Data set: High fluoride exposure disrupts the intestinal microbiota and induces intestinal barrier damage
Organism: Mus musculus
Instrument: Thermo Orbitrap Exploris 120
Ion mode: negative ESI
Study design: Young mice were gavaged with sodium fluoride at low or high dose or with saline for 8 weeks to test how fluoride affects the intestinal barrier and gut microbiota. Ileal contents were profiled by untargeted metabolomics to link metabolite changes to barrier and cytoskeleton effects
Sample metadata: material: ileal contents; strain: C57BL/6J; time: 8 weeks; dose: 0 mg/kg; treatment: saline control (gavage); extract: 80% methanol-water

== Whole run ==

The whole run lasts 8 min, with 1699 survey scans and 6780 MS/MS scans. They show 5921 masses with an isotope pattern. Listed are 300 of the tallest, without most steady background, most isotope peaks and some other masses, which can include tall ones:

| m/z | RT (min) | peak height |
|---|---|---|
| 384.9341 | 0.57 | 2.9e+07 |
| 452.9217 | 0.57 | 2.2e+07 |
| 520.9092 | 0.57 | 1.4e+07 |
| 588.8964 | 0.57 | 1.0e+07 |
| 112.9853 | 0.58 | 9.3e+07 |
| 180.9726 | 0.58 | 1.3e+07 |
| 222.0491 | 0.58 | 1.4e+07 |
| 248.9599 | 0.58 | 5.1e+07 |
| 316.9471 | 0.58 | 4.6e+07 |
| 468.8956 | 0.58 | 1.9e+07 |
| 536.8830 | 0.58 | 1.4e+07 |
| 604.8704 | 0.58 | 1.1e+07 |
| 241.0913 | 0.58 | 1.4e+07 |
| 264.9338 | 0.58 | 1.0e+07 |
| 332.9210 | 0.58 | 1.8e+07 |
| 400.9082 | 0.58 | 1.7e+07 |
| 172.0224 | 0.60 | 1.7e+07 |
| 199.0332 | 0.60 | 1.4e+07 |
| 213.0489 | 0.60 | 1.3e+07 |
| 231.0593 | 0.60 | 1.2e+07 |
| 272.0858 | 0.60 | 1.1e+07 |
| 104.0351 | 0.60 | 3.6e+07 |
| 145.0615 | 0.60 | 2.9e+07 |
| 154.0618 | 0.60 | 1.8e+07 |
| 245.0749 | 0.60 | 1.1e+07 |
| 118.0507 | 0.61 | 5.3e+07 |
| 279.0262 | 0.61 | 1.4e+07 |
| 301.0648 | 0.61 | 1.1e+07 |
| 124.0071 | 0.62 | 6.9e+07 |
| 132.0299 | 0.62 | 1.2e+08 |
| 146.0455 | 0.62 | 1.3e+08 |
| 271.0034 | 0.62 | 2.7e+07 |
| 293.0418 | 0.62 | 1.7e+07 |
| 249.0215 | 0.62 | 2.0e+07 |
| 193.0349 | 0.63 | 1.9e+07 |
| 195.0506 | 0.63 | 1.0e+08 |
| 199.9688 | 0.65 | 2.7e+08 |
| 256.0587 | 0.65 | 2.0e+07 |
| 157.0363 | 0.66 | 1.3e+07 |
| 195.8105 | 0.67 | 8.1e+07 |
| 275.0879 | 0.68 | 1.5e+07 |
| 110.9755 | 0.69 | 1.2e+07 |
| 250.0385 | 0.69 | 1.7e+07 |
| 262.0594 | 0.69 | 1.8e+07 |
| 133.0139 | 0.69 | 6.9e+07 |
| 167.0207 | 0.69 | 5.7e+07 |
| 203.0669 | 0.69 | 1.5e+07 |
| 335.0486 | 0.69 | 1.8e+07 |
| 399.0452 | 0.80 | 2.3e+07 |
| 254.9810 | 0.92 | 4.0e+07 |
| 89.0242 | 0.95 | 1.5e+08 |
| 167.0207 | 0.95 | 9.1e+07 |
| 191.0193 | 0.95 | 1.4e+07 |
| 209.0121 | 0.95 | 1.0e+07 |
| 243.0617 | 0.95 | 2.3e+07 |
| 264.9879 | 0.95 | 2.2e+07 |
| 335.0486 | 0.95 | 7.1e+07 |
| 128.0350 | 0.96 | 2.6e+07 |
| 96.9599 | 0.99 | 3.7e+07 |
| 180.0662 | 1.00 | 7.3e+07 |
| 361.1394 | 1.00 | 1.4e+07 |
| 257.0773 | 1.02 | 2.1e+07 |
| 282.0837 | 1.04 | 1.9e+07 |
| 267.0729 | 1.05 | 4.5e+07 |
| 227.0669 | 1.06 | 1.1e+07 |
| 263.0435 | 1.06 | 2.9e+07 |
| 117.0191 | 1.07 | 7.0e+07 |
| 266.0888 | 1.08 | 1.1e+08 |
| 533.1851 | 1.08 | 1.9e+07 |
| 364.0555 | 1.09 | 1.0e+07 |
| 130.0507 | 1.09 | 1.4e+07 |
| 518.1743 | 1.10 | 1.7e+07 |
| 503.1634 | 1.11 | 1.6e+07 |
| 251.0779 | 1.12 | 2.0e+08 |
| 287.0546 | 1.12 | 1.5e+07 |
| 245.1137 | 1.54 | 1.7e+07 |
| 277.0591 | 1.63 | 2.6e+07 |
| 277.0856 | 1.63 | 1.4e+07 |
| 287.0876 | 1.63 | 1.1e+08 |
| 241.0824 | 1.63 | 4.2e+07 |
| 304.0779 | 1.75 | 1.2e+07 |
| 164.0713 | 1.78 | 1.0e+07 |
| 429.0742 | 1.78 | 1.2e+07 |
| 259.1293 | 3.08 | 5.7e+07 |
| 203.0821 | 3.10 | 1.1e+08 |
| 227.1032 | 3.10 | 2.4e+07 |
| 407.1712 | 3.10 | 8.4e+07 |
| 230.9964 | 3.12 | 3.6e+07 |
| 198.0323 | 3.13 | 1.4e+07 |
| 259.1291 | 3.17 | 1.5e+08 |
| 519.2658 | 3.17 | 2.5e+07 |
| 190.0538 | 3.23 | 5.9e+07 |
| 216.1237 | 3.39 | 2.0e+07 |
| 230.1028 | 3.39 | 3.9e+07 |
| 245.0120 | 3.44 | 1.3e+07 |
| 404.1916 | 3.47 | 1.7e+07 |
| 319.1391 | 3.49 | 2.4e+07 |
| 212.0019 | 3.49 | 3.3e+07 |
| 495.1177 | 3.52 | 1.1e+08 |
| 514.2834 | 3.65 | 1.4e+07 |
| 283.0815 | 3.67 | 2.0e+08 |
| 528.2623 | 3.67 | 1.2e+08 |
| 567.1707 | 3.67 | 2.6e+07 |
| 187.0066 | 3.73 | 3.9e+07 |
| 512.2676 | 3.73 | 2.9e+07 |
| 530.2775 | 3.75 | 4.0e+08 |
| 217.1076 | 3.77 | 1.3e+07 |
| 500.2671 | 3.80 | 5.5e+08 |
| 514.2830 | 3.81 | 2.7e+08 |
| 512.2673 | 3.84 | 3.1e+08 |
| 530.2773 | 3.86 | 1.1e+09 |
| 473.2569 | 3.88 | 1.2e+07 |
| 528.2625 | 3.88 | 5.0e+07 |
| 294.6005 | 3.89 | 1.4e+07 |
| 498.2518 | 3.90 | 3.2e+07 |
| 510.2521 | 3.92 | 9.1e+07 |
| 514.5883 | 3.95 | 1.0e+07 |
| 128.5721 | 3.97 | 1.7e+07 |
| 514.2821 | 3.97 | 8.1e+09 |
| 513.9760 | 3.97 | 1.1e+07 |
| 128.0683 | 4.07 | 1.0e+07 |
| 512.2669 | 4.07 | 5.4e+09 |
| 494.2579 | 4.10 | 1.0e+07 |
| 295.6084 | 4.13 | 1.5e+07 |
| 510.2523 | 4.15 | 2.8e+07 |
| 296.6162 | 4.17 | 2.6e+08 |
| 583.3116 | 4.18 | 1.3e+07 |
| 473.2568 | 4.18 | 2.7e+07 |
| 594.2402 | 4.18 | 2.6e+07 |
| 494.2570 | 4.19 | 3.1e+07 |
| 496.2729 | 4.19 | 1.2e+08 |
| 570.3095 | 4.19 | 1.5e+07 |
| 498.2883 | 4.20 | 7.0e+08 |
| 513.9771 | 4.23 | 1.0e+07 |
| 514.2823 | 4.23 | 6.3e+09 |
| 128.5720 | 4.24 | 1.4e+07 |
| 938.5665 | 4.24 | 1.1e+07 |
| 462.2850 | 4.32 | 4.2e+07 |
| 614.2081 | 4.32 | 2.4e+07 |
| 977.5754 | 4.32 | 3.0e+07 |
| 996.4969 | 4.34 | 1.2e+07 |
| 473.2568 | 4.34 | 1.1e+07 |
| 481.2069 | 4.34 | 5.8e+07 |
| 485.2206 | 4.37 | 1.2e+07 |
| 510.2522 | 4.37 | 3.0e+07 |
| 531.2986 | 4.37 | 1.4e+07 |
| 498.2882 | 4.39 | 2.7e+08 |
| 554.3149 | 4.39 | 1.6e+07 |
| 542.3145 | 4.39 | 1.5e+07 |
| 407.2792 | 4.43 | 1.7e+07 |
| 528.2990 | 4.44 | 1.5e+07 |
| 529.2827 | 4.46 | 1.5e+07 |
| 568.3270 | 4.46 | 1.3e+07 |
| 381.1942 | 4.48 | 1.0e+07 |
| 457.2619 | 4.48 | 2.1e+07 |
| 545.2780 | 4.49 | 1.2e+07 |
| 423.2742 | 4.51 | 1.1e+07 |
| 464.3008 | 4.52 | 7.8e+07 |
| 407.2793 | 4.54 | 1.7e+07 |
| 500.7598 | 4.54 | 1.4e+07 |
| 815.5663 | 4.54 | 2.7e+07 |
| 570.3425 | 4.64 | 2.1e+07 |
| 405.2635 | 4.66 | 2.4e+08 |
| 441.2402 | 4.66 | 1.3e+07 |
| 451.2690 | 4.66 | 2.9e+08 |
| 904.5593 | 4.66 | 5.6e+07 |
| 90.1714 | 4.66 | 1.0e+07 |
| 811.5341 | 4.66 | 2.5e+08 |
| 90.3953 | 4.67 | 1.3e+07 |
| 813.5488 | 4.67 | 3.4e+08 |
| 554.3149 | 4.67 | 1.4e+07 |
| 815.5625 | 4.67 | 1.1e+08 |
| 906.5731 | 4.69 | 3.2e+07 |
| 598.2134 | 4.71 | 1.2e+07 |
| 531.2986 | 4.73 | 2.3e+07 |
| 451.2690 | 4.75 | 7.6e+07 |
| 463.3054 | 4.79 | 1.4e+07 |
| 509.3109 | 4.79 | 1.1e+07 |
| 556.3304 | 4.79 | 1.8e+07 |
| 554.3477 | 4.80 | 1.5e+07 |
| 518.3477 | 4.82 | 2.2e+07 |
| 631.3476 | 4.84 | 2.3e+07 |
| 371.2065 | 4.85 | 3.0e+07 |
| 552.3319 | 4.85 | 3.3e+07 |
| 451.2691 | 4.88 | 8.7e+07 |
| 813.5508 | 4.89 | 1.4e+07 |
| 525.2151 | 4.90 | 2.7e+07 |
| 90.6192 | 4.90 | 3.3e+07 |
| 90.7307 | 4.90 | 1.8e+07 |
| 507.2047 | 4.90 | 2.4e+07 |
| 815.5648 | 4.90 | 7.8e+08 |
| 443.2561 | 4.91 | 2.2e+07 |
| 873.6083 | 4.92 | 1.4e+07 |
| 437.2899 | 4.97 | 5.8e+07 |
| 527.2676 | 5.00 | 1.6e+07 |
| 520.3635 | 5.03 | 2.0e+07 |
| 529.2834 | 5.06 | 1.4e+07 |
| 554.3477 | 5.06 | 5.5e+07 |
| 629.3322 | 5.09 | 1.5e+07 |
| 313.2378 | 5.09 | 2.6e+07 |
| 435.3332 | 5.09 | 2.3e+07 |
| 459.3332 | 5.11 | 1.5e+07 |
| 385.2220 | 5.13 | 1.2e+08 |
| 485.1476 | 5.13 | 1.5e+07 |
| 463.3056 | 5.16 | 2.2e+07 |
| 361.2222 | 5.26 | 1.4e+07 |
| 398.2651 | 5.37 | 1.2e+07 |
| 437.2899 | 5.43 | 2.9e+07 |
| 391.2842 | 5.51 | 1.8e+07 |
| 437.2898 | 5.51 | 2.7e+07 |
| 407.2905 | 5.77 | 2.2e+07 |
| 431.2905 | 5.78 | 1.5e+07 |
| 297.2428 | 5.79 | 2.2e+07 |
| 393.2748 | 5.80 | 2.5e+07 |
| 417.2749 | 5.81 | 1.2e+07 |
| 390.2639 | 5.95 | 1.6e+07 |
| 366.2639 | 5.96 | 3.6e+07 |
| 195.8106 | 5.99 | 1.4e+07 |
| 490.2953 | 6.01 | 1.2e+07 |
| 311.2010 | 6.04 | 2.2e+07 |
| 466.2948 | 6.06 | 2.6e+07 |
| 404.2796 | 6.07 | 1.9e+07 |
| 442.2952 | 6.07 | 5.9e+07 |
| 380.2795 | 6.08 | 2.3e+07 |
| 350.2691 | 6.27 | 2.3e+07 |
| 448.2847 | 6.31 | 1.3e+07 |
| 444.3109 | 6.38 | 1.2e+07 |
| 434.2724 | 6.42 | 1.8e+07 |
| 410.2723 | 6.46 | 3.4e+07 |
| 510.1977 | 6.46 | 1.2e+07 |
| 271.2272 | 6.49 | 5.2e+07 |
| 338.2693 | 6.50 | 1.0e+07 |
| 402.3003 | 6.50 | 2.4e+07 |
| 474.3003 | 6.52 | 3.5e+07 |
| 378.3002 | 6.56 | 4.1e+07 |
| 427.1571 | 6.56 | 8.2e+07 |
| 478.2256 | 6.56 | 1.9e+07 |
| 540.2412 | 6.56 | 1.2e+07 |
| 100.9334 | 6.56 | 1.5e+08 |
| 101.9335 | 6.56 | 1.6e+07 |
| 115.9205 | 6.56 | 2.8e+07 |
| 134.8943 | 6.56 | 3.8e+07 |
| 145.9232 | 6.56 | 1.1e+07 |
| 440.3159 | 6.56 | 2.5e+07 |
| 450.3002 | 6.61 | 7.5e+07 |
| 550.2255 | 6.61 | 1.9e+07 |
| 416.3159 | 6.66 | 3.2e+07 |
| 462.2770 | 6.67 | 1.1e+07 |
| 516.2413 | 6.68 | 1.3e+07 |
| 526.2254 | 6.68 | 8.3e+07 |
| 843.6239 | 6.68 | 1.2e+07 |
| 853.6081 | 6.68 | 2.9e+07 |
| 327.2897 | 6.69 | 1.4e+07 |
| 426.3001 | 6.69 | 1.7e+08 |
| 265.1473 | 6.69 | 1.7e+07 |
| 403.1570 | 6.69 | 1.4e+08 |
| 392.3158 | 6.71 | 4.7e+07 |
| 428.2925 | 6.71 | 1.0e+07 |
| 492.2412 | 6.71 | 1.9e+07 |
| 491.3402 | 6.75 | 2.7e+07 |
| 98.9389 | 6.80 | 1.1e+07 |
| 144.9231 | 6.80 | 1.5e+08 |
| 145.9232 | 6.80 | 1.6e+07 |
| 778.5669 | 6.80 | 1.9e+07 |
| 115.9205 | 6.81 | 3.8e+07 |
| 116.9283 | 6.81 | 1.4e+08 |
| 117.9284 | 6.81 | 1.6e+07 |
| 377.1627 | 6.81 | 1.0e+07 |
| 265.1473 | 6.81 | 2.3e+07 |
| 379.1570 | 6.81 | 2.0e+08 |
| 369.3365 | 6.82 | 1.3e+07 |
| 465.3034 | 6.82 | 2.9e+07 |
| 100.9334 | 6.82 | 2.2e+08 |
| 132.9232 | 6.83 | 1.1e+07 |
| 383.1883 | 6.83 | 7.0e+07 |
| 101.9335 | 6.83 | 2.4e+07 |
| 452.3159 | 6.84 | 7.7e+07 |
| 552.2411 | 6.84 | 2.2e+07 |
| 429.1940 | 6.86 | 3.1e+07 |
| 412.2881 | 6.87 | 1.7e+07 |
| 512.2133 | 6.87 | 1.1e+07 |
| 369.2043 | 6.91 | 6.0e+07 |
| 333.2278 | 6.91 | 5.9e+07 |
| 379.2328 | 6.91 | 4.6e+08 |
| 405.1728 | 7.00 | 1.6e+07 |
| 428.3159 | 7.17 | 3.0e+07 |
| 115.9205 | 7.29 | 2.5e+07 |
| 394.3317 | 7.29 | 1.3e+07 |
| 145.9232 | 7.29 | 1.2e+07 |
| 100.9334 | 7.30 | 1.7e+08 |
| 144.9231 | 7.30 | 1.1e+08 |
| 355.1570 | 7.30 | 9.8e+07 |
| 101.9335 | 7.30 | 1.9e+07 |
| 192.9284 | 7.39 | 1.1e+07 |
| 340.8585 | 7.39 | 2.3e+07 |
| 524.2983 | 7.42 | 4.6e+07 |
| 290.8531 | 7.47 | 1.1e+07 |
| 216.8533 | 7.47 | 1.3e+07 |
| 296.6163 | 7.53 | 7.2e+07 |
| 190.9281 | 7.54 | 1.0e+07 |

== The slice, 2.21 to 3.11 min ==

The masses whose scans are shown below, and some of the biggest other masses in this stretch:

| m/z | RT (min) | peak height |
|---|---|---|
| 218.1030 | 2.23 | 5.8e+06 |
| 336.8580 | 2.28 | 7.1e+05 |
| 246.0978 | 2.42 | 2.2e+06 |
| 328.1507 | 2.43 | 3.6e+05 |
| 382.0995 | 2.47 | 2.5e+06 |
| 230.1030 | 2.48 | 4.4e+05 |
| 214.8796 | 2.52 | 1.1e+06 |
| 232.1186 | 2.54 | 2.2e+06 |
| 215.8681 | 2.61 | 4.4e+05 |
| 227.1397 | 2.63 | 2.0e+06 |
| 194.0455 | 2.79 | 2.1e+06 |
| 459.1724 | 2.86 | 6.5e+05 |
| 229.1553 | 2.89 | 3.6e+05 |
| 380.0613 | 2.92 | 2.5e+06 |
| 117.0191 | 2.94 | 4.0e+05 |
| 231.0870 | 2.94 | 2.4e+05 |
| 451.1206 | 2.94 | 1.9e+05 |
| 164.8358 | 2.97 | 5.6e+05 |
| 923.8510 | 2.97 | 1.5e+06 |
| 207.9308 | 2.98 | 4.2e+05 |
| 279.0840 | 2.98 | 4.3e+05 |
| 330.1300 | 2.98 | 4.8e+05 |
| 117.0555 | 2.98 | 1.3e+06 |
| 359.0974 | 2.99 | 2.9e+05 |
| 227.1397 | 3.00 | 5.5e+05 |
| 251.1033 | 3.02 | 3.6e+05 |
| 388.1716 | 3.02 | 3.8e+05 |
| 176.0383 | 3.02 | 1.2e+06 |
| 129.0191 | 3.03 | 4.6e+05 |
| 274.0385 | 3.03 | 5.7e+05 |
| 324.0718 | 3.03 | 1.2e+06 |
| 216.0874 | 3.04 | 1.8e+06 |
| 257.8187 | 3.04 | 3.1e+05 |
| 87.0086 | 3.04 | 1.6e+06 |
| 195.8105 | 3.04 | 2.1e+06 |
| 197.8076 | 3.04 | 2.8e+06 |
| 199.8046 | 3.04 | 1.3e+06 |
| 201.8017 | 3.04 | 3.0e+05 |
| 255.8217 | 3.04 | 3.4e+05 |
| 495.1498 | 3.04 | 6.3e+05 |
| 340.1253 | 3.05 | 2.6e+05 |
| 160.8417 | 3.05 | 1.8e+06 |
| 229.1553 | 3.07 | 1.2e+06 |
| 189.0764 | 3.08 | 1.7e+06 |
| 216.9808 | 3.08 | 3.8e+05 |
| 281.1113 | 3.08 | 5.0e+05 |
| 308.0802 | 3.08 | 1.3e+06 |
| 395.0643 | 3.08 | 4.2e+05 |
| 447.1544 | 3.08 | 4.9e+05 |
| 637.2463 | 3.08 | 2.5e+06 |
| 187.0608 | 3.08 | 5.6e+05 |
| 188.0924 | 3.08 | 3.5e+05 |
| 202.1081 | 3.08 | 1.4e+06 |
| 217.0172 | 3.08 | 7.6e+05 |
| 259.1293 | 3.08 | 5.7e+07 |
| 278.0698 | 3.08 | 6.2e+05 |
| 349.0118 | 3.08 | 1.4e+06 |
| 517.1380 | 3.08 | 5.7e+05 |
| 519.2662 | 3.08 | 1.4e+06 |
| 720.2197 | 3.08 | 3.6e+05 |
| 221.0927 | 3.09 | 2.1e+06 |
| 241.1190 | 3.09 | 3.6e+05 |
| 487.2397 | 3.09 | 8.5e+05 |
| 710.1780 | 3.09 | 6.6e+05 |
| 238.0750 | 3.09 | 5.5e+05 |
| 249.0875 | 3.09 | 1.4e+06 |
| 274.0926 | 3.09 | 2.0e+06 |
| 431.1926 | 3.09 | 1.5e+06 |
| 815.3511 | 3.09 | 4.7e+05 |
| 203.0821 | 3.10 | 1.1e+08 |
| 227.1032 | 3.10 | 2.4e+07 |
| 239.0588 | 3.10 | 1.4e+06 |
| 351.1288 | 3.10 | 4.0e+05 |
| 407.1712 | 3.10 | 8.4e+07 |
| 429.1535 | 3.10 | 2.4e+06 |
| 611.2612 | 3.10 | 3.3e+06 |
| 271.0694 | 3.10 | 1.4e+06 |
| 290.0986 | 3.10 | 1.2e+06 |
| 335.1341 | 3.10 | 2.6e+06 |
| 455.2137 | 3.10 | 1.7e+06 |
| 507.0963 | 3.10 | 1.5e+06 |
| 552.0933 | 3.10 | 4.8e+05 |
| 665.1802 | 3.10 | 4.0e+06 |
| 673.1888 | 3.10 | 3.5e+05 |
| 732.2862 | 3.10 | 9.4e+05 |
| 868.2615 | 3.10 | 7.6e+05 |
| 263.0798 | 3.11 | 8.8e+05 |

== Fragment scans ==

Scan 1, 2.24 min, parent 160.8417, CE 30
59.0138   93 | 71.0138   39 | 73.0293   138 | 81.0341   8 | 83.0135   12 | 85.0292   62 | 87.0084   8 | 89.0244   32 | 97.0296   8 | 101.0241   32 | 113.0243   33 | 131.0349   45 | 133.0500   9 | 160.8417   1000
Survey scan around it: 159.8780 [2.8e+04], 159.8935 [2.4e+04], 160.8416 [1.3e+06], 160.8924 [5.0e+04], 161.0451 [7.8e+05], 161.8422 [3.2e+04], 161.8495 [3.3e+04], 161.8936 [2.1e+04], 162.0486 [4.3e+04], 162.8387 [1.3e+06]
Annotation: No formula scored well. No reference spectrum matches.

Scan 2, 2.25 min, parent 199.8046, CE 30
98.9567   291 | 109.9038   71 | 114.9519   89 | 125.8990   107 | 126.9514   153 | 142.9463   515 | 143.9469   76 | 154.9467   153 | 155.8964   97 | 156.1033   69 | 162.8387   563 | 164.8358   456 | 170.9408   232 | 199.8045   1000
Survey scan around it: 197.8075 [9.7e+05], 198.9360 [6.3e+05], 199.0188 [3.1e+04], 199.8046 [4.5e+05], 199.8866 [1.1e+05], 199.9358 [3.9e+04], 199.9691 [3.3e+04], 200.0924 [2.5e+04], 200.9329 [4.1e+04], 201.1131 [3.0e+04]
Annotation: Likely inorganic or metal-containing ion. Estimated probability 0.80.

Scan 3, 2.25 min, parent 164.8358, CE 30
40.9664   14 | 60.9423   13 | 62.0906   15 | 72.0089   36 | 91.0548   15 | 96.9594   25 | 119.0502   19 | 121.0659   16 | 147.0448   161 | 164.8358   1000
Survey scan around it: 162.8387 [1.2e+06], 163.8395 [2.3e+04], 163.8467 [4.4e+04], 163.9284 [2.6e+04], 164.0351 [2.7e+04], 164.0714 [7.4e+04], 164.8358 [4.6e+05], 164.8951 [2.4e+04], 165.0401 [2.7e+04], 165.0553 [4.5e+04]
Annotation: No formula scored well. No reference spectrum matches.

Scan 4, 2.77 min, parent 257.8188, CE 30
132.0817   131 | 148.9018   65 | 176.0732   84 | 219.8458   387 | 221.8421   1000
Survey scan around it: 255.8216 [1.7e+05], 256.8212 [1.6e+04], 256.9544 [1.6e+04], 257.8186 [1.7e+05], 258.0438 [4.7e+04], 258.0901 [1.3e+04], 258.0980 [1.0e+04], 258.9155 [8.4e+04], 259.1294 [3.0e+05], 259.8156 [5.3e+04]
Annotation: Likely inorganic or metal-containing ion. Estimated probability 0.65.

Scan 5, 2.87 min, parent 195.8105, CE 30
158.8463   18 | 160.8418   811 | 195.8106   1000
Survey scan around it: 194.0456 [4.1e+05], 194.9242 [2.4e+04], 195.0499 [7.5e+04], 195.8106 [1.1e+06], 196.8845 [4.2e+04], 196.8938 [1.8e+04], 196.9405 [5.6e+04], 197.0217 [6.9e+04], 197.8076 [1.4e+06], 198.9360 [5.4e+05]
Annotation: Likely inorganic or metal-containing ion. A better scan would help confirm this. Estimated probability 0.74.

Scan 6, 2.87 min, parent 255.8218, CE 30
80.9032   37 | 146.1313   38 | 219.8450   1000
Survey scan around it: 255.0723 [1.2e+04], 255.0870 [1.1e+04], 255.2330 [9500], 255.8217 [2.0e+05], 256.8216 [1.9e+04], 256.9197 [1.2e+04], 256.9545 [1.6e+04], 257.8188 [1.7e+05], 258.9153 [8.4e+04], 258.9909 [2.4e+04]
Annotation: Likely inorganic or metal-containing ion. A better scan would help confirm this. Estimated probability 0.78.

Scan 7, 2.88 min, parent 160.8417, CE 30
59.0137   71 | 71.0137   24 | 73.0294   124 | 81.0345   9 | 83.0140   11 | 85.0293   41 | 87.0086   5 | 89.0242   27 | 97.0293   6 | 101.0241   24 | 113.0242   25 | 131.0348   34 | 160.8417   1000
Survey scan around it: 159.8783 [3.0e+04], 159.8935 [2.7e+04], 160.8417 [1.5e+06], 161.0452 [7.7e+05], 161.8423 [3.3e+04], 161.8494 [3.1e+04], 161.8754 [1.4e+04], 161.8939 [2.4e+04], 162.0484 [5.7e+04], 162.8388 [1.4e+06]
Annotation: No formula scored well. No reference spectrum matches.

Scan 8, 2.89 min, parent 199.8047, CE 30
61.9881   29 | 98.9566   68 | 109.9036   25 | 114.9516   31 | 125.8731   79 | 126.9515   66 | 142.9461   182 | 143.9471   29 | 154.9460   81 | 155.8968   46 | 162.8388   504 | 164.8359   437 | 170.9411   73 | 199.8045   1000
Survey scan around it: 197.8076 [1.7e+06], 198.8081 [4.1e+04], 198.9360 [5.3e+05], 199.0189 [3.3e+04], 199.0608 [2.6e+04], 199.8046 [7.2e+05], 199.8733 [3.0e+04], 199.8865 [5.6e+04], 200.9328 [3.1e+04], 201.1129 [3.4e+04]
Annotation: Likely inorganic or metal-containing ion. Estimated probability 0.80.

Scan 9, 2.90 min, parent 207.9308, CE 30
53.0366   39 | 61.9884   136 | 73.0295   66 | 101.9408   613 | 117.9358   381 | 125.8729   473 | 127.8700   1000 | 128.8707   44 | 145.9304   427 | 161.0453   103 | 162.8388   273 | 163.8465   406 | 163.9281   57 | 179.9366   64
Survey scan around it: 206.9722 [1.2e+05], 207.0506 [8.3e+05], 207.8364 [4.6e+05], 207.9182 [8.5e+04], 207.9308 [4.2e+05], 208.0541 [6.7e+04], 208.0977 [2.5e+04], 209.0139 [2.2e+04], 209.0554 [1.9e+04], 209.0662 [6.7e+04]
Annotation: Likely inorganic or metal-containing ion. Estimated probability 0.80. The spectrum may be mixed.

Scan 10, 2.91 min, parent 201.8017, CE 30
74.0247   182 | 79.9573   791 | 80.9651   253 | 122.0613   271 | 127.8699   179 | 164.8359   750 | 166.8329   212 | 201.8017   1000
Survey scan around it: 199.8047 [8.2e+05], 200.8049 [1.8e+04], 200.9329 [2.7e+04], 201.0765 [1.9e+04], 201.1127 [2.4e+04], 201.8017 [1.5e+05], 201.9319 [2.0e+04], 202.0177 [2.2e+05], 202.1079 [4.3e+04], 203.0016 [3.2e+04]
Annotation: Likely inorganic or metal-containing ion. Estimated probability 0.80. The spectrum may be mixed.

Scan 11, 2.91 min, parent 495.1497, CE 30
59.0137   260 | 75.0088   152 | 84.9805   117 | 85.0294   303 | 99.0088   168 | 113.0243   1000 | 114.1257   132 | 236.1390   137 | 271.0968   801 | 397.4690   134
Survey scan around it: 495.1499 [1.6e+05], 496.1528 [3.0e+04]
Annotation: Ion formula C23H27O12-; adduct and structure open. Estimated probability 0.90.
Annotated peaks: 59.0137 C2H3O2- | 75.0088 C2H3O3- | 85.0294 C4H5O2- | 99.0088 C4H3O3- | 113.0243 C5H5O3- | 271.0968 C16H15O4-

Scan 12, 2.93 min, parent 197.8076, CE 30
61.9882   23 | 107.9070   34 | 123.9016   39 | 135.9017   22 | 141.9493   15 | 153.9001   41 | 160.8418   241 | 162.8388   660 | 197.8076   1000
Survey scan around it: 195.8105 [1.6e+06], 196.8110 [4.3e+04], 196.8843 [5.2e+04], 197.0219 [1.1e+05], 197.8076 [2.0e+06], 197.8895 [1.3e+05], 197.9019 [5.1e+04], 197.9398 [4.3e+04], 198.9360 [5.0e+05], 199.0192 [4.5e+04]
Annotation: Likely inorganic or metal-containing ion. A better scan would help confirm this. Estimated probability 0.78.

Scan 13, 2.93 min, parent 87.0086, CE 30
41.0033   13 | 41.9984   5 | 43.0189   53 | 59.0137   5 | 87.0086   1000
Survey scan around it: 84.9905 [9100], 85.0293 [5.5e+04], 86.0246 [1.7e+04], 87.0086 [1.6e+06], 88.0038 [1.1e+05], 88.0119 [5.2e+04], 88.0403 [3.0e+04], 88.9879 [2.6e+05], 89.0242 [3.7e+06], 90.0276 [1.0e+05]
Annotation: Ion formula C3H3O3-; adduct and structure open. May be an in-source fragment. Estimated probability 1.00.
Annotated peaks: 41.0033 C2HO- (loss of CH2O2) | 43.0189 C2H3O- (loss of CO2) | 59.0137 C2H3O2- (loss of CO) | 87.0086 C3H3O3- precursor

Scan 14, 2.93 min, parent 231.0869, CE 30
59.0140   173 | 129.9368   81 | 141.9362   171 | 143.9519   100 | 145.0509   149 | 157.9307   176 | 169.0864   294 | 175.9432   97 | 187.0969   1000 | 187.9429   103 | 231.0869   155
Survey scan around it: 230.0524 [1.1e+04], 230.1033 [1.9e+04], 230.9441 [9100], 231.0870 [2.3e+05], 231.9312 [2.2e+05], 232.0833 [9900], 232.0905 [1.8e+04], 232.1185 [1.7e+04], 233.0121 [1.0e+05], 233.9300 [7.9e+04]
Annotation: Ion formula C10H15O6-; adduct and structure open. Estimated probability 0.99.
Annotated peaks: 59.0140 C2H3O2- | 145.0509 C6H9O4- (loss of C4H6O2) | 169.0864 C9H13O3- (loss of CH2O3) | 187.0969 C9H15O4- (loss of CO2) | 231.0869 C10H15O6- precursor

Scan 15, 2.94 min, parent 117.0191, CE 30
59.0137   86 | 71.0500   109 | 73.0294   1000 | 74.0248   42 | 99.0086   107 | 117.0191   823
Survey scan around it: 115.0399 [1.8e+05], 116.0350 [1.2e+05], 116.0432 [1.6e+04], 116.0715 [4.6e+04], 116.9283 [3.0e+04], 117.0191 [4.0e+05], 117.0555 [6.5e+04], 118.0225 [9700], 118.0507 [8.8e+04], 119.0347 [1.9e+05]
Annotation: Ion formula C4H5O4-; adduct and structure open. Estimated probability 1.00.
Annotated peaks: 59.0137 C2H3O2- (loss of C2H2O2) | 73.0294 C3H5O2- (loss of CO2) | 99.0086 C4H3O3- (loss of H2O) | 117.0191 C4H5O4- precursor

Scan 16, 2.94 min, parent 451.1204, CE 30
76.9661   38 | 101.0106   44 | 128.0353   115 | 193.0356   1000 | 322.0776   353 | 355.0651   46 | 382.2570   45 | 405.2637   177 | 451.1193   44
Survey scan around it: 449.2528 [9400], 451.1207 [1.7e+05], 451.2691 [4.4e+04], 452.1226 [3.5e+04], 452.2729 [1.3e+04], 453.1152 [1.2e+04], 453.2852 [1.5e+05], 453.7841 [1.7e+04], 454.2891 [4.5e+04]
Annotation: Neutral losses: C5H7NO3 to 322.0776. No formula scored well. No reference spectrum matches.

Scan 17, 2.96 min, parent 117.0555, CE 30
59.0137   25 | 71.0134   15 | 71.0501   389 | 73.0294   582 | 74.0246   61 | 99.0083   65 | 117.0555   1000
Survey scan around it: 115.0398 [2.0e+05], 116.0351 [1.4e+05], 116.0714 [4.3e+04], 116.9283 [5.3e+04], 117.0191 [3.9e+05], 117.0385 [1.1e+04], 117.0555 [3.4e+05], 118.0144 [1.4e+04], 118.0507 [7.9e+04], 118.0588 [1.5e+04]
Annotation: Ion formula C5H9O3-; adduct and structure open. Estimated probability 1.00.
Annotated peaks: 59.0137 C2H3O2- (loss of C3H6O) | 71.0501 C4H7O- (loss of CH2O2) | 73.0294 C3H5O2- (loss of C2H4O) | 117.0555 C5H9O3- precursor

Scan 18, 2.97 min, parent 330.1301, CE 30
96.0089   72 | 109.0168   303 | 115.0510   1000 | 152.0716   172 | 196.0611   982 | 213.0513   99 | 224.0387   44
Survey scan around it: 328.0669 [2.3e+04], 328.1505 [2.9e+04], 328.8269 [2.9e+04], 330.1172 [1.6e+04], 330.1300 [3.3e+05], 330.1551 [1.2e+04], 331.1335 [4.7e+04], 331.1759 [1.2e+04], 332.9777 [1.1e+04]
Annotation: C13H20N3O7-; most likely C13H21N3O7 as [M-H]-. No structure assigned. Estimated probability 0.99. Class: Carboxylic acids and derivatives.
Annotated peaks: 96.0089 C4H2NO2- | 109.0168 C5H3NO2-• | 115.0510 C4H7N2O2- | 152.0716 C8H10NO2- | 196.0611 C9H10NO4- | 213.0513 C8H9N2O5-
Ranked candidates for C13H21N3O7 [M-H]-: CC(NC=O)C(=O)NC(CC(=O)O)C(=O)NC(C(=O)O)C(C)C (in silico) 9% | CC(=O)NCC(=O)NC(CC(=O)O)C(=O)NC(C(=O)O)C(C)C (in silico) 3% | none of these 88%

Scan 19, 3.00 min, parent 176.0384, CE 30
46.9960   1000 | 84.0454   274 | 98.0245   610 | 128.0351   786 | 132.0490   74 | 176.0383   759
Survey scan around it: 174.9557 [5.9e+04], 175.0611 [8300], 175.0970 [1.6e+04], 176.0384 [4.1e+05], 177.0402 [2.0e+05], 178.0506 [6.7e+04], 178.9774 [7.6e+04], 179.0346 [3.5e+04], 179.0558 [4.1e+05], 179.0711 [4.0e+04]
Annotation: Putatively N-formyl-l-methionine (C6H11NO3S, [M-H]-): CSCCC(NC=O)C(=O)O. Compound class: Organic acids and derivatives / Carboxylic acids and derivatives.
Annotated peaks: 46.9960 CH3S- | 84.0454 C4H6NO- (loss of C2H4O2S) | 98.0245 C4H4NO2- (loss of C2H6OS) | 128.0351 C5H6NO3- (loss of CH4S) | 132.0490 C5H10NOS- (loss of CO2) | 176.0383 C6H10NO3S- precursor

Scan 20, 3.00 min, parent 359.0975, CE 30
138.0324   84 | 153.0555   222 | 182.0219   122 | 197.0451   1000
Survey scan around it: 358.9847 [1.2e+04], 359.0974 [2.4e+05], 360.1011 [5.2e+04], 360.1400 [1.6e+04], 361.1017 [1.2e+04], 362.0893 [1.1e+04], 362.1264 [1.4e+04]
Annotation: C15H19O10-; most likely C15H20O10 as [M-H]-. No structure assigned. Estimated probability 0.99.
Annotated peaks: 153.0555 C8H9O3- | 182.0219 C8H6O5-• | 197.0451 C9H9O5-
Ranked candidates for C15H20O10 [M-H]-: Glucosyringic acid, COc1cc(C(=O)O)cc(OC)c1OC1OC(CO)C(O)C(O)C1O 19% | none of these 81%

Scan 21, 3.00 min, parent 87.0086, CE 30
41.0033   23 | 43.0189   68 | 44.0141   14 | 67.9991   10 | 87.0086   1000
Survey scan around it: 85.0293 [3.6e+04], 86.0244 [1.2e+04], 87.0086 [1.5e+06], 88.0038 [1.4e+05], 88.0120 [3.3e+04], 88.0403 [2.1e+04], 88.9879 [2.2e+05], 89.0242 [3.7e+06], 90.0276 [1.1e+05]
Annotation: Ion formula C3H3O3-; adduct and structure open. Estimated probability 1.00.
Annotated peaks: 41.0033 C2HO- (loss of CH2O2) | 43.0189 C2H3O- (loss of CO2) | 87.0086 C3H3O3- precursor

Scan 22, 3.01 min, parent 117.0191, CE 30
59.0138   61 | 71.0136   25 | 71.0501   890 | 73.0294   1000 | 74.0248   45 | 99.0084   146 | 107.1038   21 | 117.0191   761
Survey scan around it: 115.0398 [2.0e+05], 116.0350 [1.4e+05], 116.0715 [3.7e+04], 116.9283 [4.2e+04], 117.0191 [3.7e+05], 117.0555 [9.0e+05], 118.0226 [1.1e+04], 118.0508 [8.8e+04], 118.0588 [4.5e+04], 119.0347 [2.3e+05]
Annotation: Ion formula C4H5O4-; adduct and structure open. Estimated probability 1.00.
Annotated peaks: 59.0138 C2H3O2- (loss of C2H2O2) | 73.0294 C3H5O2- (loss of CO2) | 99.0084 C4H3O3- (loss of H2O) | 117.0191 C4H5O4- precursor

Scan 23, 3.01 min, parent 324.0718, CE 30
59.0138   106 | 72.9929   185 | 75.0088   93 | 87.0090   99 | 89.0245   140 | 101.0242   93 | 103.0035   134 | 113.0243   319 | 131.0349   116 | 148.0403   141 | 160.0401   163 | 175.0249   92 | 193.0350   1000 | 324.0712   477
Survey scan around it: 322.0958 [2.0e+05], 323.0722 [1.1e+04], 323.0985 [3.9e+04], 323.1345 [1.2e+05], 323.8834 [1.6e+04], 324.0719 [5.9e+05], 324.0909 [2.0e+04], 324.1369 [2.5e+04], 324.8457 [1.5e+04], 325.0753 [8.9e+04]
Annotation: C14H14NO8-; most likely C14H15NO8 as [M-H]-. No structure assigned. Estimated probability 0.99.
Annotated peaks: 59.0138 C2H3O2- | 72.9929 C2HO3- | 75.0088 C2H3O3- | 87.0090 C3H3O3- | 89.0245 C3H5O3- | 101.0242 C4H5O3- | 103.0035 C3H3O4- | 113.0243 C5H5O3- | 131.0349 C5H7O4- | 148.0403 C8H6NO2- | 160.0401 C9H6NO2- | 175.0249 C6H7O6- | 193.0350 C6H9O7- | 324.0712 C14H14NO8- precursor

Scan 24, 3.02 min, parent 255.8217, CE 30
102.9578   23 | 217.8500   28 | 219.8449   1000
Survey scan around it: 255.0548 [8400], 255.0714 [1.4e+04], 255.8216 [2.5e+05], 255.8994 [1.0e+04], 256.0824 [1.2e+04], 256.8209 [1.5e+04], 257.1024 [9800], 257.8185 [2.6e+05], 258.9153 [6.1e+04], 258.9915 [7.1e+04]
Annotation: Likely inorganic or metal-containing ion. A better scan would help confirm this. Estimated probability 0.78.

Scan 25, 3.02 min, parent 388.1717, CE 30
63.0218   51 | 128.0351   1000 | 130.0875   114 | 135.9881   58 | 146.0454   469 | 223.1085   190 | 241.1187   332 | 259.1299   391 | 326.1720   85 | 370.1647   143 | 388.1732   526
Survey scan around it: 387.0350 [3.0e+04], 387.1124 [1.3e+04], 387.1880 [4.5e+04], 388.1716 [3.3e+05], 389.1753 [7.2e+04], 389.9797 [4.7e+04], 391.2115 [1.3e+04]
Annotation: Ion formula C16H26N3O8-; adduct and structure open. Estimated probability 1.00.
Annotated peaks: 128.0351 C5H6NO3- | 130.0875 C6H12NO2- | 135.9881 C2H2NO6- | 146.0454 C5H8NO4- | 223.1085 C11H15N2O3- | 241.1187 C11H17N2O4- | 259.1299 C11H19N2O5- | 326.1720 C15H24N3O5- (loss of CH2O3) | 388.1732 C16H26N3O8- precursor

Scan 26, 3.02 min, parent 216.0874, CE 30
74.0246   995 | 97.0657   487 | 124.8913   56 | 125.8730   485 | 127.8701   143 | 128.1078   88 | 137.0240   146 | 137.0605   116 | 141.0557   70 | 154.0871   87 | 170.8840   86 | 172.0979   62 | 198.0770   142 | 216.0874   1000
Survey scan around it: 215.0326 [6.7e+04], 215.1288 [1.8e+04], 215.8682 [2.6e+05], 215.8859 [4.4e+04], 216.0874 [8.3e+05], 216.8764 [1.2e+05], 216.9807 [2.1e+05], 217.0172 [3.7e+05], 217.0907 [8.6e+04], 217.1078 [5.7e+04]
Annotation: C9H14NO5-; most likely C9H15NO5 as [M-H]-. No structure assigned. Estimated probability 1.00. Class: Carboxylic acids and derivatives.
Annotated peaks: 74.0246 C2H4NO2- | 97.0657 C6H9O- | 128.1078 C7H14NO- (loss of C2O4) | 137.0240 C7H5O3- | 137.0605 C8H9O2- (loss of CH5NO3) | 141.0557 C7H9O3- (loss of C2H5NO2) | 154.0871 C8H12NO2- (loss of CH2O3) | 172.0979 C8H14NO3- (loss of CO2) | 198.0770 C9H12NO4- (loss of H2O) | 216.0874 C9H14NO5- precursor
Ranked candidates for C9H15NO5 [M-H]-: O=C(O)CCCCCC(=O)NCC(=O)O (in silico) 20% | none of these 80%

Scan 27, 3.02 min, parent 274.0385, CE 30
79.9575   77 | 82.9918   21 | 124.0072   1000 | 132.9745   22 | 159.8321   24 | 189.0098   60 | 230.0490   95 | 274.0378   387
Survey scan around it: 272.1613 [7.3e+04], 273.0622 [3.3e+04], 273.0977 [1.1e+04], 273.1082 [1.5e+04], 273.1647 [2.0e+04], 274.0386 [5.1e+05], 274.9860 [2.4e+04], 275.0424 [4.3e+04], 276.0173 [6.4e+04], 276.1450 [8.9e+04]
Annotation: Tentatively the lipid FA 8:4;O2 amide of taurine (C10H13NO6S, [M-H]-). Estimated probability 0.64.
Annotated peaks: 124.0072 C2H6NO3S- | 230.0490 C9H12NO4S- (loss of CO2) | 274.0378 C10H12NO6S- precursor

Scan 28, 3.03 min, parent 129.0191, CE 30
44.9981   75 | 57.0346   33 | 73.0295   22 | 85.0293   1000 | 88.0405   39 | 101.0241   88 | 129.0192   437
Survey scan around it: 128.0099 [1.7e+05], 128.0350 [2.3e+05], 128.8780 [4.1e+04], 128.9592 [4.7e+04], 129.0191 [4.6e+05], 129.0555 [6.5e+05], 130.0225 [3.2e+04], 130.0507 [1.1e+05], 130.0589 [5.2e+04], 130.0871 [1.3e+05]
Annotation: C5H5O4-; most likely C5H6O4 as [M-H]-. No structure assigned. Estimated probability 0.98.
Annotated peaks: 44.9981 CHO2- (loss of C4H4O2) | 85.0293 C4H5O2- (loss of CO2) | 101.0241 C4H5O3- (loss of CO) | 129.0192 C5H5O4- precursor
Ranked candidates for C5H6O4 [M-H]-: Citraconic acid, CC(=CC(=O)O)C(=O)O 34% | 2-methyl-3,4-dioxobutanoic acid, CC(C(=O)O)C(=O)C=O 7% | O=C1CCC(C(=O)O)O1 4% | 2,5-dioxopentanoic acid, O=CCCC(=O)C(=O)O 4% | none of these 51%

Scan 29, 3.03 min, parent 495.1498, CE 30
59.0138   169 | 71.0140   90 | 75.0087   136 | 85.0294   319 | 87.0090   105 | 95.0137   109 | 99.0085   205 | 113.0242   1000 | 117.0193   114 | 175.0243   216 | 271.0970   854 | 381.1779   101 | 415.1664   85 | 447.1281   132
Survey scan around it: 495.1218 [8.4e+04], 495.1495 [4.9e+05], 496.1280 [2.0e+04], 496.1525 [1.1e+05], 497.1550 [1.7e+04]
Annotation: C23H27O12-; most likely C23H28O12 as [M-H]-. No structure assigned. Estimated probability 0.99.
Annotated peaks: 59.0138 C2H3O2- | 71.0140 C3H3O2- | 75.0087 C2H3O3- | 85.0294 C4H5O2- | 87.0090 C3H3O3- | 95.0137 C5H3O2- | 99.0085 C4H3O3- | 113.0242 C5H5O3- | 117.0193 C4H5O4- | 175.0243 C6H7O6- | 271.0970 C16H15O4- | 447.1281 C22H23O10- (loss of CH4O2)
Ranked candidates for C23H28O12 [M-H]-: COc1cc(C(CO)C(O)c2ccc(OC3OC(C(=O)O)C(O)C(O)C3O)c(OC)c2)ccc1O (in silico) 7% | COc1cc(C(O)C(CO)c2ccc(OC3OC(C(=O)O)C(O)C(O)C3O)c(OC)c2)ccc1O (in silico) 6% | none of these 87%

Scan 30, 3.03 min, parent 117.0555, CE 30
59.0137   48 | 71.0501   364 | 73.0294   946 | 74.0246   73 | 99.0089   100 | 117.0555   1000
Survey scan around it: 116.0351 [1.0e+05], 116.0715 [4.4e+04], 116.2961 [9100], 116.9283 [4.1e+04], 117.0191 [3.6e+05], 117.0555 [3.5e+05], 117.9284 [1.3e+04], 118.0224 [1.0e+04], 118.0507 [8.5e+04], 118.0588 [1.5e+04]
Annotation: Ion formula C5H9O3-; adduct and structure open. Estimated probability 1.00.
Annotated peaks: 59.0137 C2H3O2- (loss of C3H6O) | 71.0501 C4H7O- (loss of CH2O2) | 73.0294 C3H5O2- (loss of C2H4O) | 117.0555 C5H9O3- precursor

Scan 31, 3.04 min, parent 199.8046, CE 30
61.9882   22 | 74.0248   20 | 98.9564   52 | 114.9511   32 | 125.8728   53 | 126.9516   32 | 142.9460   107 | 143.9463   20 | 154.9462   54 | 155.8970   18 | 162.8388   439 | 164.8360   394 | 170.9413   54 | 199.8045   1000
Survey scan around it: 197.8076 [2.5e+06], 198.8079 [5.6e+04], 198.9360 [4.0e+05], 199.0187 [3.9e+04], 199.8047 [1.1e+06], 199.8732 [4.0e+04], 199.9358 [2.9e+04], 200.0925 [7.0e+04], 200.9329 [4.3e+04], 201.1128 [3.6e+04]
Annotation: Likely inorganic or metal-containing ion. Estimated probability 0.80.

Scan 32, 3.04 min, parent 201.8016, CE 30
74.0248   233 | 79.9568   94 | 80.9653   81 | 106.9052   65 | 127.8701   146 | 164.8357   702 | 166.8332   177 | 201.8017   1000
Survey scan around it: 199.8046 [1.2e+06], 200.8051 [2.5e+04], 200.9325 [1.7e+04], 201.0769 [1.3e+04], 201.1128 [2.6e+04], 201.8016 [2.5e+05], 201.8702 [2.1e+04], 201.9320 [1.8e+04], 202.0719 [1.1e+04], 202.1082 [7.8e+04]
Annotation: Likely inorganic or metal-containing ion. A better scan would help confirm this. Estimated probability 0.78.

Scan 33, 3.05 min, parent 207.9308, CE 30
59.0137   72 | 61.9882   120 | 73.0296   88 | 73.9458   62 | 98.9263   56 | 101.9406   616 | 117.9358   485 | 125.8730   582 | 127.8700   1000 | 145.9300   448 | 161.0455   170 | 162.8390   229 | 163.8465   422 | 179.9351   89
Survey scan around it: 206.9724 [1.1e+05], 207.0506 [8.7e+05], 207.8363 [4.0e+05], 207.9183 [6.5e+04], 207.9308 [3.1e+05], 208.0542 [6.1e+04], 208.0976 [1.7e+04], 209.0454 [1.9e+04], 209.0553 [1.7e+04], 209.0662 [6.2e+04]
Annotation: Likely inorganic or metal-containing ion. Estimated probability 0.80. The spectrum may be mixed.

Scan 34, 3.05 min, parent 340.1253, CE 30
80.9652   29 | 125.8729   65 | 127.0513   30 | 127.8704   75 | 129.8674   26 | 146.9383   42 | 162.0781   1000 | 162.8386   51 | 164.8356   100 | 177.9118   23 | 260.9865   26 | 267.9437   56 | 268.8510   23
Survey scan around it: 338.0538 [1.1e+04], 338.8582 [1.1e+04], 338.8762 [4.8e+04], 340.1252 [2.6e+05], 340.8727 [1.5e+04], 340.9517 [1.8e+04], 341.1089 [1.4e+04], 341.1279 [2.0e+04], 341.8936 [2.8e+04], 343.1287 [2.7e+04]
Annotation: [M+HCOO]- of C12H17N5O4; a weak lead is N6,N6-Dimethyladenosine, CN(C)c1ncnc2c1ncn2C1OC(CO)C(O)C1O or something close to it. Estimated probability 0.60.
Annotated peaks: 162.0781 C7H8N5-
Ranked candidates for C12H17N5O4 [M+HCOO]-: N6,N6-Dimethyladenosine, CN(C)c1ncnc2c1ncn2C1OC(CO)C(O)C1O 29% | none of these 71%

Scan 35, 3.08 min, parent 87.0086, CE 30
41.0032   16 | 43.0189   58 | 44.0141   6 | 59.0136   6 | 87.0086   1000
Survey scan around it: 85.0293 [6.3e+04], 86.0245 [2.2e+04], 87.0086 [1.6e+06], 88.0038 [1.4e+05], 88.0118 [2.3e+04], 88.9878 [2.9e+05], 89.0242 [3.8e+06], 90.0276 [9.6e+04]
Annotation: Ion formula C3H3O3-; adduct and structure open. May be an in-source fragment. Estimated probability 1.00.
Annotated peaks: 41.0032 C2HO- (loss of CH2O2) | 43.0189 C2H3O- (loss of CO2) | 59.0136 C2H3O2- (loss of CO) | 87.0086 C3H3O3- precursor

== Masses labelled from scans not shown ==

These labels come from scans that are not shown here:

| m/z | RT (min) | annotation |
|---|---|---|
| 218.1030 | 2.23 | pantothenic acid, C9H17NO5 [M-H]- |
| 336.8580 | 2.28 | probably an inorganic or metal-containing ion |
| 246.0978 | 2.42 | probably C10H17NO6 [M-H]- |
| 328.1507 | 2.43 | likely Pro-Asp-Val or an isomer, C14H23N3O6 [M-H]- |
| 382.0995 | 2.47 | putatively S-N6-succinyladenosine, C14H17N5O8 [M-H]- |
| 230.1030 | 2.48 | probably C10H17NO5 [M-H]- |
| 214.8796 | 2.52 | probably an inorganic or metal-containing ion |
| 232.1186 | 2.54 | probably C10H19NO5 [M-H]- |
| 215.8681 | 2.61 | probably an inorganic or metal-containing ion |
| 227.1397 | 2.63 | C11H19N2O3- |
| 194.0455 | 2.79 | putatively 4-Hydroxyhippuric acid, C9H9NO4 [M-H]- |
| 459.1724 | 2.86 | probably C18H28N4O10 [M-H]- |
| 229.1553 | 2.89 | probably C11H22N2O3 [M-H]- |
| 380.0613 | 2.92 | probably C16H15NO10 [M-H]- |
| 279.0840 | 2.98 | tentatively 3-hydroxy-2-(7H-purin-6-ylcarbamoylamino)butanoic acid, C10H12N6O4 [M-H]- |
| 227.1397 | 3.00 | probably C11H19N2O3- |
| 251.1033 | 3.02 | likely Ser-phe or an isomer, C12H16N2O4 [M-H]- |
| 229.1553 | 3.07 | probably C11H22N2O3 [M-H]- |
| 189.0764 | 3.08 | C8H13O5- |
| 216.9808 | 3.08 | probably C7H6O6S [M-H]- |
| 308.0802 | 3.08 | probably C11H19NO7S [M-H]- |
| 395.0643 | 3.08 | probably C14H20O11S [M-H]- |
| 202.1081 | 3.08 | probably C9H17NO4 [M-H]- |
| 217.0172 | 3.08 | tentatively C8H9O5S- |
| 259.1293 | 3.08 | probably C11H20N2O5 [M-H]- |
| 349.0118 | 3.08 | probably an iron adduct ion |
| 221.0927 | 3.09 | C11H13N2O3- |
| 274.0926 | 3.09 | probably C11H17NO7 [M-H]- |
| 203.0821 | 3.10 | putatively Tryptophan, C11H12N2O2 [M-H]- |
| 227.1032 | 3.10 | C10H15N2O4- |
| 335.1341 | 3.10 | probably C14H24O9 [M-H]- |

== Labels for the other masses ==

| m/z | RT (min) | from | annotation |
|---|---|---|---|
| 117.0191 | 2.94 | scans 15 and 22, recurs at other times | C4H5O4- (perhaps background, or a peak's tail) |
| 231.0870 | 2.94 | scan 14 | C10H15O6- |
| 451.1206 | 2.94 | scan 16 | not assigned |
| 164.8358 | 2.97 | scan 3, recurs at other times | not assigned (perhaps background, or a peak's tail) |
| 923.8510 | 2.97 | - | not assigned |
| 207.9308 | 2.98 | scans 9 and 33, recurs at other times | probably an inorganic or metal-containing ion (perhaps background, or a peak's tail) |
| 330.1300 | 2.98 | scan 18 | probably C13H21N3O7 [M-H]- |
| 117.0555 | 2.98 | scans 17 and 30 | C5H9O3- |
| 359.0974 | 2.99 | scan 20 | probably C15H20O10 [M-H]- |
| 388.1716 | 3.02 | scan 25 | C16H26N3O8- |
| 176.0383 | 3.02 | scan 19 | putatively N-formyl-l-methionine, C6H11NO3S [M-H]- |
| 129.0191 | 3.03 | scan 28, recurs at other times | probably C5H6O4 [M-H]- (perhaps background, or a peak's tail) |
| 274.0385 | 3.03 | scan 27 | tentatively FA 8:4;O2 amide of taurine, C10H13NO6S [M-H]- |
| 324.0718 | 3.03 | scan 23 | probably C14H15NO8 [M-H]- |
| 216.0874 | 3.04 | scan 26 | probably C9H15NO5 [M-H]- |
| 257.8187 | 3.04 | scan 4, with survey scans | probably an isotope peak of 255.8217 |
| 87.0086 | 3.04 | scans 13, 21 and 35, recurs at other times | C3H3O3- (perhaps background, or a peak's tail) |
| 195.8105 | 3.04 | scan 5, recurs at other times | probably an inorganic or metal-containing ion (perhaps background, or a peak's tail) |
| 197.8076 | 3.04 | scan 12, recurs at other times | probably an inorganic or metal-containing ion (perhaps background, or a peak's tail) |
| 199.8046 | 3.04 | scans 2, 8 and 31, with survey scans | probably an isotope peak of 197.8076 |
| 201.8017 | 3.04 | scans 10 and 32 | probably an inorganic or metal-containing ion |
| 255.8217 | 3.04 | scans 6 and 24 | probably an inorganic or metal-containing ion |
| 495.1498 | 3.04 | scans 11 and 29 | probably C23H28O12 [M-H]- |
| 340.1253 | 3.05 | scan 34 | tentatively N6,N6-Dimethyladenosine or an isomer, C12H17N5O4 [M+HCOO]- |
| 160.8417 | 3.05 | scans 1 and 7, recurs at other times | not assigned (perhaps background, or a peak's tail) |
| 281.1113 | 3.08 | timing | probably [M+Na-2H]- of the molecule that gives 259.1293 (C11H20N2O5) |
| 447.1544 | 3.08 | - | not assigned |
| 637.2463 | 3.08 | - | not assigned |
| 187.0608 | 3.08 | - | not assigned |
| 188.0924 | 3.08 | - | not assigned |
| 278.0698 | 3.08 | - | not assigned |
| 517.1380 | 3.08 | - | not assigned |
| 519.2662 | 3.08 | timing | probably [2M-H]- of the molecule that gives 259.1293 (C11H20N2O5) |
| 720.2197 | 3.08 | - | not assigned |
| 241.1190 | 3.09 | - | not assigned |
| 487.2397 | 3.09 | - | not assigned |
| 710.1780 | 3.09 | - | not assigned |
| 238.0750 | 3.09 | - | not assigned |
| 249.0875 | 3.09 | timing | probably [M+HCOO]- of the molecule that gives 203.0821 (putatively Tryptophan) |
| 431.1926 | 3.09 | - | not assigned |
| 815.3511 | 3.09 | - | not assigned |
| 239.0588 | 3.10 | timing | probably [M+Cl]- of the molecule that gives 203.0821 (putatively Tryptophan) |
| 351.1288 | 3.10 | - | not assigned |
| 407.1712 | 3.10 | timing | probably [2M-H]- of the molecule that gives 203.0821 (putatively Tryptophan) |
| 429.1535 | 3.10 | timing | probably [2M+Na-2H]- of the molecule that gives 203.0821 (putatively Tryptophan) |
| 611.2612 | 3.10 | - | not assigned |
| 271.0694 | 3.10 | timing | probably [M-H+HCOONa]- of the molecule that gives 203.0821 (putatively Tryptophan) |
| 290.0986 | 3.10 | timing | probably [M+NO3]- of the molecule that gives 227.1032 (C10H16N2O4) |
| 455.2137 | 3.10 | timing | probably [2M-H]- of the molecule that gives 227.1032 (C10H16N2O4) |
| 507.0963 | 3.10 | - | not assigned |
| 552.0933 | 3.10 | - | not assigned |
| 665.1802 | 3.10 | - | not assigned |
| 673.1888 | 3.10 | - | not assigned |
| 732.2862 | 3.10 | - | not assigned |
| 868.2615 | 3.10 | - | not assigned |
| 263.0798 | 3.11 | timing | probably [M+Cl]- of the molecule that gives 227.1032 (C10H16N2O4) |

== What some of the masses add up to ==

- At 3.08 min, 3 masses probably come from one molecule, C11H20N2O5: 259.1293 [M-H]-, 281.1113 [M+Na-2H]- and 519.2662 [2M-H]-.
- At 3.10 min, 6 masses probably come from one molecule, putatively Tryptophan (C11H12N2O2): 203.0821 [M-H]-, 249.0875 [M+HCOO]-, 239.0588 [M+Cl]-, 271.0694 [M-H+HCOONa]-, 407.1712 [2M-H]- and 429.1535 [2M+Na-2H]-.
- At 3.10 min, 4 masses probably come from one molecule, C10H16N2O4: 227.1032 [M-H]-, 263.0798 [M+Cl]-, 290.0986 [M+NO3]- and 455.2137 [2M-H]-.